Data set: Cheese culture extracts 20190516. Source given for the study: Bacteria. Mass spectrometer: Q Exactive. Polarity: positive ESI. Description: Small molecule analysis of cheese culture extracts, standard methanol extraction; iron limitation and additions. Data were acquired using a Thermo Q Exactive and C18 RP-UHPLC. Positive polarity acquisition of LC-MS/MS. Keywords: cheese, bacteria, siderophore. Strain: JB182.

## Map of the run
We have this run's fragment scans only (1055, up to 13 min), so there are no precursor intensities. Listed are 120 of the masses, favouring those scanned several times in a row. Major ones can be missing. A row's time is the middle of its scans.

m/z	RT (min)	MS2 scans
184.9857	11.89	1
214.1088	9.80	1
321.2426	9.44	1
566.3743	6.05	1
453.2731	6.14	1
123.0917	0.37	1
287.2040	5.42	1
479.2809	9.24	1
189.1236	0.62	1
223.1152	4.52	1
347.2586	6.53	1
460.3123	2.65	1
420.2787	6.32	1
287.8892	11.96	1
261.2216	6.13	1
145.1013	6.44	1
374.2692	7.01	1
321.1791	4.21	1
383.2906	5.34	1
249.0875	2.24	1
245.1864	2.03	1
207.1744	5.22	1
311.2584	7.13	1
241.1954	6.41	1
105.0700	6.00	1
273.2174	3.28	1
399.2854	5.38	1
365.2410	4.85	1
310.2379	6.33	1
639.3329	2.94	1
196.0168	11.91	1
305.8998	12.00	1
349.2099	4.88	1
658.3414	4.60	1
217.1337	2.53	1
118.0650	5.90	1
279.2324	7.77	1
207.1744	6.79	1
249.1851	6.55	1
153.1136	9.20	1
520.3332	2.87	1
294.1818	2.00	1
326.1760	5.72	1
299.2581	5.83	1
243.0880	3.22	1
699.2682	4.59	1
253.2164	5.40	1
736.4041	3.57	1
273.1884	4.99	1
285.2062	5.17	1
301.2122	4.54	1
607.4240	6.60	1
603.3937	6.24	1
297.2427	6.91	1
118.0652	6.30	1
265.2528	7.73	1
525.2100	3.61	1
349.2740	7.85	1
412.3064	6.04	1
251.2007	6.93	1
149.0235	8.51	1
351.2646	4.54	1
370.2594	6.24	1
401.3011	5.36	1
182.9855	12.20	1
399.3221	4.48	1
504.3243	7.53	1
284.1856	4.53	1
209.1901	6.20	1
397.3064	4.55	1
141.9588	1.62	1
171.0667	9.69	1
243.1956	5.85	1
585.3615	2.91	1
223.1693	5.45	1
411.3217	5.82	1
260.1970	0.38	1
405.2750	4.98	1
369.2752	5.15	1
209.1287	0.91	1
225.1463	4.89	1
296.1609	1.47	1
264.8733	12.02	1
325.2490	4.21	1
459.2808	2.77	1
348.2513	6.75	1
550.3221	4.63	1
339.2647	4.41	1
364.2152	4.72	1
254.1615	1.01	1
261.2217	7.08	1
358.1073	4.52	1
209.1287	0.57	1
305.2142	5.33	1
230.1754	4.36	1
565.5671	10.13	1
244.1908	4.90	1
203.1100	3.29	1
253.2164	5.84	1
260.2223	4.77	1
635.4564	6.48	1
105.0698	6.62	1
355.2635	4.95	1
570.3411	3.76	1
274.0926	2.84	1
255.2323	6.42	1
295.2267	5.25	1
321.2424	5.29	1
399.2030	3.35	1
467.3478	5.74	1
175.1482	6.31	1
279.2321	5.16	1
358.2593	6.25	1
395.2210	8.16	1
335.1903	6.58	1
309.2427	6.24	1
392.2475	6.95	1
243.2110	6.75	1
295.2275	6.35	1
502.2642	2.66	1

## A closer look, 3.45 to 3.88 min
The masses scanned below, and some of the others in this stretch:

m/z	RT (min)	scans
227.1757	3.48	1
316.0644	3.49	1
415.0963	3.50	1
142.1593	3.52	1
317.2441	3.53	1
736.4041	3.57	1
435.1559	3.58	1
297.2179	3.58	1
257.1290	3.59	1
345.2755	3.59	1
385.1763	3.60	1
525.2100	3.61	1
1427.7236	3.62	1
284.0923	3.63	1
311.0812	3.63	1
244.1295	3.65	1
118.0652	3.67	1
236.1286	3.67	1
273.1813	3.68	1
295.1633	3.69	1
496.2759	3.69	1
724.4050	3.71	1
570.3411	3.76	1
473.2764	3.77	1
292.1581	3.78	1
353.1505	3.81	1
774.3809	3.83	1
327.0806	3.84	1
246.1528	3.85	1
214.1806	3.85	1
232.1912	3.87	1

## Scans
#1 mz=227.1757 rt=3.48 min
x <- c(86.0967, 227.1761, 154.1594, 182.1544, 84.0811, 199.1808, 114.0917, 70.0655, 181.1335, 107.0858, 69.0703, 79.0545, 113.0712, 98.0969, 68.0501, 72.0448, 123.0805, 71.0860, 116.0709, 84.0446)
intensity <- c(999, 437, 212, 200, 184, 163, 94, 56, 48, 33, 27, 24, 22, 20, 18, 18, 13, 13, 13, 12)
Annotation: Ion formula C12H23N2O2+; adduct and structure open.
Peaks: 70.0655: C4H8N+ | 84.0811: C5H10N+ | 86.0967: C5H12N+ | 114.0917: C6H12NO+ | 154.1594: C10H20N+ loss of C2H3NO2 | 181.1335: C10H17N2O+ loss of C2H6O | 182.1544: C11H20NO+ loss of CH3NO | 199.1808: C11H23N2O+ loss of CO | 227.1761: C12H23N2O2+ precursor

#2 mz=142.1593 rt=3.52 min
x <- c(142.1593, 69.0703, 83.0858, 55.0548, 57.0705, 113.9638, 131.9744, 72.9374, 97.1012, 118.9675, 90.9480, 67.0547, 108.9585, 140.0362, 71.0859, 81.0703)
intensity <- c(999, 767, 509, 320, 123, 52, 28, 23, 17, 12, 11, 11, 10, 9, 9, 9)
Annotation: Ion formula C9H20N+; adduct and structure open.
Peaks: 55.0548: C4H7+ loss of C5H13N | 57.0705: C4H9+ loss of C5H11N | 69.0703: C5H9+ loss of C4H11N | 83.0858: C6H11+ loss of C3H9N | 142.1593: C9H20N+ precursor

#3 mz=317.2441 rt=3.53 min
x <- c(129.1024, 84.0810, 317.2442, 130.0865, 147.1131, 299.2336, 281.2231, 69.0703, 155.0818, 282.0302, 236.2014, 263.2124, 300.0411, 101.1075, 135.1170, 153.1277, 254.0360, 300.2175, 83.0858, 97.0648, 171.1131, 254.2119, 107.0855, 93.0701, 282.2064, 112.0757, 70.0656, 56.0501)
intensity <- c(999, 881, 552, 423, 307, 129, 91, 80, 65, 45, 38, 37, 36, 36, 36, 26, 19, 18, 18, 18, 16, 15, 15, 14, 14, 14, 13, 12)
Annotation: C16H33N2O4+; most likely C16H32N2O4 as [M+H]+. No structure assigned.
Possible structures for C16H32N2O4 [M+H]+ (probability): 3-hydroxydecanoyl lysine, CCCCCCCC(O)CC(=O)NC(CCCCN)C(=O)O (in silico): 0.07 | 3-hydroxyundecanoyl ornithine, CCCCCCCCC(O)CC(=O)NC(CCCN)C(=O)O: 0.07 | not listed: 0.86
Peaks: 69.0703: C5H9+ | 84.0810: C5H10N+ | 129.1024: C6H13N2O+ | 130.0865: C6H12NO2+ | 147.1131: C6H15N2O2+ | 155.0818: C7H11N2O2+ | 281.2231: C16H29N2O2+ loss of 2 H2O | 299.2336: C16H31N2O3+ loss of H2O | 317.2442: C16H33N2O4+ precursor

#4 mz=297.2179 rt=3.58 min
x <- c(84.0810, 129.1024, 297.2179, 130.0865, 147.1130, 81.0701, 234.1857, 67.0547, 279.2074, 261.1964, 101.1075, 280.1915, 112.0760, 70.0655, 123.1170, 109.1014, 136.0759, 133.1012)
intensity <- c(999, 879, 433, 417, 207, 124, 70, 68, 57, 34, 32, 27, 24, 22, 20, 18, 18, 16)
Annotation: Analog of FA 12:1 amide of lysine; mass difference -30.0470, -C2H6. Ion C16H29N2O3+, neutral C16H28N2O3.
Peaks: 67.0547: C5H7+ | 81.0701: C6H9+ | 84.0810: C5H10N+ | 101.1075: C5H13N2+ | 112.0760: C6H10NO+ | 129.1024: C6H13N2O+ | 130.0865: C6H12NO2+ | 133.1012: C10H13+ | 147.1130: C6H15N2O2+ | 234.1857: C15H24NO+ loss of CH5NO2 | 261.1964: C16H25N2O+ loss of 2 H2O | 279.2074: C16H27N2O2+ loss of H2O | 280.1915: C16H26NO3+ loss of NH3 | 297.2179: C16H29N2O3+ precursor

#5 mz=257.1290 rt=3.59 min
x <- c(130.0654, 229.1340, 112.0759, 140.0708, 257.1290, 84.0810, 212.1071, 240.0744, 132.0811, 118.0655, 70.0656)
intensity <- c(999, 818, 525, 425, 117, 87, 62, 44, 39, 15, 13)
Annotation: Tentative composition C15H17N2O2+.
Peaks: 84.0810: C5H10N+ | 112.0759: C6H10NO+ | 130.0654: C9H8N+ | 140.0708: C7H10NO2+ | 212.1071: C14H14NO+ loss of CH3NO | 229.1340: C14H17N2O+ loss of CO | 257.1290: C15H17N2O2+ precursor

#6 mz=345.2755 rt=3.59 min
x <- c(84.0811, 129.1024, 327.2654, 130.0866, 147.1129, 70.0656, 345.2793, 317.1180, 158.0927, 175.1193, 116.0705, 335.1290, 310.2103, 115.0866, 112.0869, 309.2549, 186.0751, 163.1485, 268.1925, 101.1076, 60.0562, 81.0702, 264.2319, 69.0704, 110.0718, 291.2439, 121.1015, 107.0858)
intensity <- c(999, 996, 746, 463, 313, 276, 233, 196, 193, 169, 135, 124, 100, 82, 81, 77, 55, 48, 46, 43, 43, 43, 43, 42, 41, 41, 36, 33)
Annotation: C18H37N2O4+; most likely C18H36N2O4 as [M+H]+. No structure assigned. Class: Carboxylic acids and derivatives.
Possible structures for C18H36N2O4 [M+H]+ (probability): 3-hydroxylauroyl lysine, CCCCCCCCCC(O)CC(=O)NC(CCCCN)C(=O)O (in silico): 0.11 | 3-hydroxytridecanoyl ornithine, CCCCCCCCCCC(O)CC(=O)NC(CCCN)C(=O)O: 0.06 | not listed: 0.83
Peaks: 69.0704: C5H9+ | 70.0656: C4H8N+ | 81.0702: C6H9+ | 84.0811: C5H10N+ | 101.1076: C5H13N2+ | 115.0866: C5H11N2O+ | 116.0705: C5H10NO2+ | 129.1024: C6H13N2O+ | 130.0866: C6H12NO2+ | 147.1129: C6H15N2O2+ | 163.1485: C12H19+ | 264.2319: C17H30NO+ | 291.2439: C18H31N2O+ loss of 3 H2O | 309.2549: C18H33N2O2+ loss of 2 H2O | 327.2654: C18H35N2O3+ loss of H2O | 345.2793: C18H37N2O4+ precursor

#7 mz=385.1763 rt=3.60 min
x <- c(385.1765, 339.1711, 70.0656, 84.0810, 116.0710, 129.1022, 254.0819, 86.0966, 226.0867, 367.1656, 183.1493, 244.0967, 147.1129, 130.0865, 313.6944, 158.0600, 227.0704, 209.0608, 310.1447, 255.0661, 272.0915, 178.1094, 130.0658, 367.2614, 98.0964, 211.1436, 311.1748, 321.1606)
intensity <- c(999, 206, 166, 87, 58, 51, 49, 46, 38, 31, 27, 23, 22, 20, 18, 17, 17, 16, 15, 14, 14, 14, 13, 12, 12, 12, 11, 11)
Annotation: Tentative composition C21H25N2O5+.
Peaks: 70.0656: C4H8N+ | 84.0810: C5H10N+ | 86.0966: C5H12N+ | 98.0964: C6H12N+ | 116.0710: C5H10NO2+ | 129.1022: C6H13N2O+ | 130.0658: C9H8N+ | 130.0865: C6H12NO2+ | 147.1129: C6H15N2O2+ | 158.0600: C10H8NO+ | 183.1493: C10H19N2O+ | 209.0608: C14H9O2+ | 211.1436: C11H19N2O2+ | 226.0867: C14H12NO2+ | 227.0704: C14H11O3+ | 244.0967: C14H14NO3+ | 254.0819: C15H12NO3+ | 255.0661: C15H11O4+ | 272.0915: C15H14NO4+ | 310.1447: C19H20NO3+ loss of C2H5NO2 | 311.1748: C19H23N2O2+ loss of C2H2O3 | 321.1606: C20H21N2O2+ loss of CH2O2 + H2O | 339.1711: C20H23N2O3+ loss of CH2O2 | 367.1656: C21H23N2O4+ loss of H2O | 385.1765: C21H25N2O5+ precursor

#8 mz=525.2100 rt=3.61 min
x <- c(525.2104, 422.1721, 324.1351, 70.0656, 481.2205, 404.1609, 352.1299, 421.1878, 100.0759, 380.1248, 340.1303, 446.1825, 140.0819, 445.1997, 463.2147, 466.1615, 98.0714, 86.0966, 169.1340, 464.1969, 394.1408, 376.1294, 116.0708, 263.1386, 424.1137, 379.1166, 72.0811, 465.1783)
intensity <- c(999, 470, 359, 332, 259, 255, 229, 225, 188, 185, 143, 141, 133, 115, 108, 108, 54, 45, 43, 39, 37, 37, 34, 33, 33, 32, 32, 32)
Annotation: Losses from the precursor: CO2 to 481.2205. Small ions: 169.1340 C9H17N2O+, 140.0819 C6H10N3O+, 116.0708 C5H10NO2+, 100.0759 C5H10NO+, 98.0714 C4H8N3+, 86.0966 C5H12N+, 72.0811 C4H10N+, 70.0656 C4H8N+. Ranked ion formulas (unconfirmed): C25H29N6O7+, score 0.21. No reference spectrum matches.

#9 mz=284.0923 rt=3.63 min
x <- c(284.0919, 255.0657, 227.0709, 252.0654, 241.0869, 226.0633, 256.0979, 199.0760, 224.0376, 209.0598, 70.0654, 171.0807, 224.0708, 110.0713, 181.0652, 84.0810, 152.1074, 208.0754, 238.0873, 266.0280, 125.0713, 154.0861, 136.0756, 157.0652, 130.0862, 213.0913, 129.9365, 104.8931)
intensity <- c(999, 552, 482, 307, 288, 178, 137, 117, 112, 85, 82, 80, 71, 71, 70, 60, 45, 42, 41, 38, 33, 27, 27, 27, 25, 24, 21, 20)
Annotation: Ion formula C16H14NO4+; adduct and structure open.
Peaks: 70.0654: C4H8N+ | 136.0756: C8H10NO+ | 157.0652: C11H9O+ | 171.0807: C12H11O+ | 181.0652: C13H9O+ | 199.0760: C13H11O2+ loss of C3H3NO2 | 208.0754: C14H10NO+ loss of C2H4O3 | 209.0598: C14H9O2+ loss of C2H5NO2 | 213.0913: C14H13O2+ loss of C2HNO2 | 224.0708: C14H10NO2+ loss of C2H4O2 | 226.0633: C14H10O3+• | 227.0709: C14H11O3+ loss of C2H3NO | 238.0873: C15H12NO2+ loss of CH2O2 | 241.0869: C15H13O3+ loss of HNCO | 252.0654: C15H10NO3+ loss of CH4O | 255.0657: C15H11O4+ loss of CH3N | 256.0979: C15H14NO3+ loss of CO | 284.0919: C16H14NO4+ precursor

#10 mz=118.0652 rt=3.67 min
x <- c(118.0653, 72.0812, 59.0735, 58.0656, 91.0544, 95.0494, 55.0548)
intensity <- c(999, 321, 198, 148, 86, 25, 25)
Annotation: Ion formula C8H8N+; adduct and structure open.

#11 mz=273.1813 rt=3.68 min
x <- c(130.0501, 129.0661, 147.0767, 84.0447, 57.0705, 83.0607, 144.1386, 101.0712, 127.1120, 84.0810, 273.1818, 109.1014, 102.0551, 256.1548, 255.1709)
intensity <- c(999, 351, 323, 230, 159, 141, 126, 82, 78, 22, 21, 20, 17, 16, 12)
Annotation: [M+H]+ of C13H24N2O4; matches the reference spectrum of CCCCCCCC(=O)NC(CCC(N)=O)C(=O)O.
Peaks: 57.0705: C4H9+ from *CCCC | 83.0607: C4H7N2+ | 84.0447: C4H6NO+ | 101.0712: C4H9N2O+ | 102.0551: C4H8NO2+ | 109.1014: C8H13+ | 127.1120: C8H15O+ from *C(=O)CCCCCCC | 129.0661: C5H9N2O2+ | 130.0501: C5H8NO3+ from *C(CCC(N)=O)C(=O)O | 144.1386: C8H18NO+ from *NC(=O)CCCCCCC | 147.0767: C5H11N2O3+ from *NC(CCC(N)=O)C(=O)O | 255.1709: C13H23N2O3+ loss of H2O | 256.1548: C13H22NO4+ loss of NH3 | 273.1818: C13H25N2O4+ precursor

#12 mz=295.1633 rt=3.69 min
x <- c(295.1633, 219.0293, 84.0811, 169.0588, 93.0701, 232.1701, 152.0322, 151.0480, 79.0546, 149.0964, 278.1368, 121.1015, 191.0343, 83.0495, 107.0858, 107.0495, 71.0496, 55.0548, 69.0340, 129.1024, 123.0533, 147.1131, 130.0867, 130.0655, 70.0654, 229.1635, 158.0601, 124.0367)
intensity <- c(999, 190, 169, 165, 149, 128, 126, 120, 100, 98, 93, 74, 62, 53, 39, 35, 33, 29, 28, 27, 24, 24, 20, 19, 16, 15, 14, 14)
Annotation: Elutes with scan 11, and together they fit one molecule, C13H24N2O4, as [M+H]+ there and [M+Na]+ here. That would make the ion C13H24N2NaO4+.
Peaks: 55.0548: C4H7+ | 69.0340: C4H5O+ | 70.0654: C4H8N+ | 71.0496: C4H7O+ | 79.0546: C6H7+ | 83.0495: C5H7O+ | 84.0811: C5H10N+ | 93.0701: C7H9+ | 107.0495: C7H7O+ | 107.0858: C8H11+ | 121.1015: C9H13+ | 123.0533: C4H8N2NaO+ | 124.0367: C4H7NNaO2+ | 129.1024: C6H13N2O+ | 130.0655: C9H8N+ | 130.0867: C6H12NO2+ | 147.1131: C6H15N2O2+ | 149.0964: C10H13O+ | 151.0480: C5H8N2NaO2+ | 152.0322: C5H7NNaO3+ | 158.0601: C10H8NO+ | 169.0588: C5H10N2NaO3+ | 278.1368: C13H21NNaO4+ loss of NH3 | 295.1633: C13H24N2NaO4+ precursor

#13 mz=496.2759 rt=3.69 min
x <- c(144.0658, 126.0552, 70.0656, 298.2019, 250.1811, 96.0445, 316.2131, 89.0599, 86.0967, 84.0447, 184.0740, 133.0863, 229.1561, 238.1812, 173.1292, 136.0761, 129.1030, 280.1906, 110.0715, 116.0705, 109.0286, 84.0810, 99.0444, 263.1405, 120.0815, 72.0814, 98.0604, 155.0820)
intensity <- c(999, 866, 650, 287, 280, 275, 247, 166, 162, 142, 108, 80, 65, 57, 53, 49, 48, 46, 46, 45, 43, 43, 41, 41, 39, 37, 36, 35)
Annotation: C22H42NO11+; most likely C22H41NO11 as [M+H]+. No structure assigned. Class: Organooxygen compounds.
Peaks: 70.0656: C4H8N+ | 84.0447: C4H6NO+ | 84.0810: C5H10N+ | 86.0967: C5H12N+ | 89.0599: C4H9O2+ | 96.0445: C5H6NO+ | 99.0444: C5H7O2+ | 109.0286: C6H5O2+ | 116.0705: C5H10NO2+ | 126.0552: C6H8NO2+ | 133.0863: C6H13O3+ | 136.0761: C8H10NO+ | 144.0658: C6H10NO3+ | 238.1812: C14H24NO2+ | 250.1811: C15H24NO2+ | 298.2019: C16H28NO4+ | 316.2131: C16H30NO5+

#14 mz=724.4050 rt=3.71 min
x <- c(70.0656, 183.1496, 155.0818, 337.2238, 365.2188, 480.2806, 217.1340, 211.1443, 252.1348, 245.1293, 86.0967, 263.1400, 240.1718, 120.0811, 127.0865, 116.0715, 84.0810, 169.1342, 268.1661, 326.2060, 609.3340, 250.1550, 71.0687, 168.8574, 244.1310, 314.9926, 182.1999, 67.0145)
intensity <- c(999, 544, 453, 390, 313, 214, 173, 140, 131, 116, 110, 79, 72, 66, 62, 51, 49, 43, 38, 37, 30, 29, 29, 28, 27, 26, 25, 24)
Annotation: C37H54N7O8+; most likely C37H53N7O8 as [M+H]+. No structure assigned. Class: Polypeptides.
Possible structures for C37H53N7O8 [M+H]+ (probability): CCC(C)C(NC(=O)C1CCCN1C(=O)CNC(=O)C1CCCN1C(=O)C(Cc1ccccc1)NC(=O)C1CCCN1)C(=O)N1CCCC1C(=O)O (in silico): 0.09 | CC(C)CC(NC(=O)C1CCCN1C(=O)CNC(=O)C1CCCN1C(=O)C(Cc1ccccc1)NC(=O)C1CCCN1)C(=O)N1CCCC1C(=O)O (in silico): 0.03 | not listed: 0.88
Peaks: 70.0656: C4H8N+ | 84.0810: C5H10N+ | 86.0967: C5H12N+ | 116.0715: C5H10NO2+ | 120.0811: C8H10N+ | 127.0865: C6H11N2O+ | 155.0818: C7H11N2O2+ | 169.1342: C9H17N2O+ | 183.1496: C10H19N2O+ | 211.1443: C11H19N2O2+ | 217.1340: C13H17N2O+ | 240.1718: C12H22N3O2+ | 245.1293: C14H17N2O2+ | 252.1348: C12H18N3O3+ | 263.1400: C14H19N2O3+ | 337.2238: C17H29N4O3+ | 365.2188: C18H29N4O4+ | 480.2806: C23H38N5O6+

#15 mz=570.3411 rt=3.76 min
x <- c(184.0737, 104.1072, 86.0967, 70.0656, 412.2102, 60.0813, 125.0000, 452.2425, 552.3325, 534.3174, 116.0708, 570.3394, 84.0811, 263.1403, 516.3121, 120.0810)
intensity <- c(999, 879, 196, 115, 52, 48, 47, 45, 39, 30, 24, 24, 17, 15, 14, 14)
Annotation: A weak lead: LPC 18:1;O3, C26H52NO10P, [M+H]+.
Peaks: 60.0813: C3H10N+ | 70.0656: C4H8N+ | 86.0967: C5H12N+ | 104.1072: C5H14NO+ | 125.0000: C2H6O4P+ | 184.0737: C5H15NO4P+ | 412.2102: C17H35NO8P+ | 452.2425: C20H39NO8P+ | 570.3394: C26H53NO10P+ precursor

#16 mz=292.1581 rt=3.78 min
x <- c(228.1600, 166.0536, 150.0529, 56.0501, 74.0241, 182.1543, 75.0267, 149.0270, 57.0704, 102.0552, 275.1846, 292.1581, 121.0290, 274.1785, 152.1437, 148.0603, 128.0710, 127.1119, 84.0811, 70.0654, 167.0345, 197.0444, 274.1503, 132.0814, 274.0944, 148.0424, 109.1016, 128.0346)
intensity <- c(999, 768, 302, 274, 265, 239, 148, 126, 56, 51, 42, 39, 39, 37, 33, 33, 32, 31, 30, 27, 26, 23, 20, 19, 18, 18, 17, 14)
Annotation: C13H26NO4S+; most likely C13H25NO4S as [M+H]+. No structure assigned. Class: Carboxylic acids and derivatives.
Possible structures for C13H25NO4S [M+H]+ (probability): CCCCCCCC(=O)NC(CCS(C)=O)C(=O)O (in silico): 0.22 | not listed: 0.78
Peaks: 56.0501: C3H6N+ | 57.0704: C4H9+ | 74.0241: C2H4NO2+ | 75.0267: C3H7S+ | 102.0552: C4H8NO2+ | 149.0270: C5H9O3S+ | 166.0536: C5H12NO3S+ | 182.1543: C11H20NO+ | 228.1600: C12H22NO3+ loss of CH4OS | 292.1581: C13H26NO4S+ precursor

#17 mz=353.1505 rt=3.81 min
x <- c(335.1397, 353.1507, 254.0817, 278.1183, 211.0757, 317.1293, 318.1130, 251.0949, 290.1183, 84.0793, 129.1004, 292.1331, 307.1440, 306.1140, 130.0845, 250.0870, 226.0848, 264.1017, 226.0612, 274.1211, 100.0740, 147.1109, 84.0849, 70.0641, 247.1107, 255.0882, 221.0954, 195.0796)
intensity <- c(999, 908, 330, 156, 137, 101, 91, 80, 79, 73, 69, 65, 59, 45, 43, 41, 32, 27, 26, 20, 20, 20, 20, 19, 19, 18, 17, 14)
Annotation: Ion formula C20H21N2O4+; adduct and structure open.
Peaks: 211.0757: C14H11O2+ | 250.0870: C16H12NO2+ | 254.0817: C15H12NO3+ loss of C5H9NO | 278.1183: C18H16NO2+ loss of C2H5NO2 | 290.1183: C19H16NO2+ loss of CH5NO2 | 292.1331: C19H18NO2+ loss of CH3NO2 | 307.1440: C19H19N2O2+ loss of CH2O2 | 317.1293: C20H17N2O2+ loss of 2 H2O | 318.1130: C20H16NO3+ loss of H2O + NH3 | 335.1397: C20H19N2O3+ loss of H2O | 353.1507: C20H21N2O4+ precursor

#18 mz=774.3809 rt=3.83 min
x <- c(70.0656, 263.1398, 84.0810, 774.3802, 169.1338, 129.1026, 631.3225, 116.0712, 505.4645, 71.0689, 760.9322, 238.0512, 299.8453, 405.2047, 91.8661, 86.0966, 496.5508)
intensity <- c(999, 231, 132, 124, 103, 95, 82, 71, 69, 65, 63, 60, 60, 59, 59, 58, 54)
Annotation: Small ions: 169.1338 C9H17N2O+, 129.1026 C6H13N2O+, 116.0712 C5H10NO2+, 86.0966 C5H12N+, 84.0810 C5H10N+, 70.0656 C4H8N+. No formula scored well. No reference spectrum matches.

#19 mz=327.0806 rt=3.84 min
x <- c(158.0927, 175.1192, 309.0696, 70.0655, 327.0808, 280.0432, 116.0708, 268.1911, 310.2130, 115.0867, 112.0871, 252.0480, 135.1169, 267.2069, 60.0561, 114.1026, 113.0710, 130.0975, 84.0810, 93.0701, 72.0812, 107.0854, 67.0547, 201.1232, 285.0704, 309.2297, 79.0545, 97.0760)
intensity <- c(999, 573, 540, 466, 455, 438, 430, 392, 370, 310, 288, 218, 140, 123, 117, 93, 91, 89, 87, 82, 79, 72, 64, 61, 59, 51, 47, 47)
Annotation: Losses from the precursor: H2O to 309.0696, C2H5NO2 to 252.0480. Small ions: 116.0708 C5H10NO2+, 115.0867 C5H11N2O+, 114.1026 C5H12N3+, 113.0710 C5H9N2O+, 112.0871 C5H10N3+, 107.0854 C8H11+, 93.0701 C7H9+, 84.0810 C5H10N+, 72.0812 C4H10N+, 70.0655 C4H8N+, 67.0547 C5H7+. No formula scored well. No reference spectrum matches.

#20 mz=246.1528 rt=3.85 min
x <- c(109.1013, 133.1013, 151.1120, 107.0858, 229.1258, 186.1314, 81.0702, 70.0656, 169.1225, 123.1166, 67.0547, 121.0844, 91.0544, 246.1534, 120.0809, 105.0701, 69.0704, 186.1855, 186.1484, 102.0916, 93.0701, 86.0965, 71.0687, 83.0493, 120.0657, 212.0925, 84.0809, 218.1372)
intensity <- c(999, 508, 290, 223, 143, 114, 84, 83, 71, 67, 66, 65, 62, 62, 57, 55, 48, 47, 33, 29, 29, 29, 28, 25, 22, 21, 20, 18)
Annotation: Ion formula C12H24NO2S+; adduct and structure open.
Peaks: 67.0547: C5H7+ | 69.0704: C5H9+ | 70.0656: C4H8N+ | 81.0702: C6H9+ | 91.0544: C7H7+ | 105.0701: C8H9+ | 107.0858: C8H11+ | 109.1013: C8H13+ | 120.0809: C8H10N+ | 123.1166: C9H15+ | 133.1013: C10H13+ | 151.1120: C10H15O+ | 169.1225: C10H17O2+ loss of C2H7NS | 186.1314: C10H20NS+ loss of C2H4O2 | 186.1855: C11H24NO+ loss of COS | 229.1258: C12H21O2S+ loss of NH3 | 246.1534: C12H24NO2S+ precursor

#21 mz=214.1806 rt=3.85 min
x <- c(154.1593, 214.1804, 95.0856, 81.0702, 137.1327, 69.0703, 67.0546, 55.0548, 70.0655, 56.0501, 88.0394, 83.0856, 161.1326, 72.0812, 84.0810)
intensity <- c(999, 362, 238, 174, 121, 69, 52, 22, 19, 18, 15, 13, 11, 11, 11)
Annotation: C12H24NO2+; most likely C12H23NO2 as [M+H]+. No structure assigned.
Possible structures for C12H23NO2 [M+H]+ (probability): 3-aminododec-6-enoic acid, CCCCCC=CCCC(N)CC(=O)O: 0.32 | not listed: 0.68
Peaks: 67.0546: C5H7+ | 69.0703: C5H9+ | 81.0702: C6H9+ | 95.0856: C7H11+ | 137.1327: C10H17+ loss of C2H7NO2 | 154.1593: C10H20N+ loss of C2H4O2 | 214.1804: C12H24NO2+ precursor

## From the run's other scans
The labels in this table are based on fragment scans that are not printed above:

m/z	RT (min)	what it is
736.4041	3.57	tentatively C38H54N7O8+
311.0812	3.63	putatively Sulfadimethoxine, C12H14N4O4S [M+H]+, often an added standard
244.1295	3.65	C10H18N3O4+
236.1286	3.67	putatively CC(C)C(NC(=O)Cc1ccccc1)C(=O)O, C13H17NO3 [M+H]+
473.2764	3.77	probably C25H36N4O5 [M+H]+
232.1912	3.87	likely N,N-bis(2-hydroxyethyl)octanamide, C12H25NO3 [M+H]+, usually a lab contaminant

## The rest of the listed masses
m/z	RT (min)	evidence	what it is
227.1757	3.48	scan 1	C12H23N2O2+
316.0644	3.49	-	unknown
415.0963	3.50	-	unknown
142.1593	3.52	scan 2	C9H20N+
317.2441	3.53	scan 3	probably C16H32N2O4 [M+H]+
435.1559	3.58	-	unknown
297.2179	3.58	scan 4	C16H29N2O3+
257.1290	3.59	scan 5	tentatively C15H17N2O2+
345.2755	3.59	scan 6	probably C18H36N2O4 [M+H]+
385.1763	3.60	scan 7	tentatively C21H25N2O5+
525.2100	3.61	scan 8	unknown
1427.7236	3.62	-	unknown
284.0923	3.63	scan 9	C16H14NO4+
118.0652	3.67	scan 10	probably C8H8N+
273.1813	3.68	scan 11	putatively CCCCCCCC(=O)NC(CCC(N)=O)C(=O)O, C13H24N2O4 [M+H]+
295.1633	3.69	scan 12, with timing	probably [M+Na]+ of the molecule that gives 273.1813 (putatively CCCCCCCC(=O)NC(CCC(N)=O)C(=O)O)
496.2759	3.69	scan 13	probably C22H41NO11 [M+H]+
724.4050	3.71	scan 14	probably C37H53N7O8 [M+H]+
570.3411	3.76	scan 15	tentatively LPC 18:1;O3, C26H52NO10P [M+H]+
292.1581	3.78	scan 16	probably C13H25NO4S [M+H]+
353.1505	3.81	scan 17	C20H21N2O4+
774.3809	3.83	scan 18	unknown
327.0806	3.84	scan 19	unknown
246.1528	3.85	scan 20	C12H24NO2S+
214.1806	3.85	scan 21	probably C12H23NO2 [M+H]+

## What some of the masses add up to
- At 3.68 min, 2 masses probably come from one molecule, putatively CCCCCCCC(=O)NC(CCC(N)=O)C(=O)O (C13H24N2O4): 273.1813 [M+H]+ and 295.1633 [M+Na]+.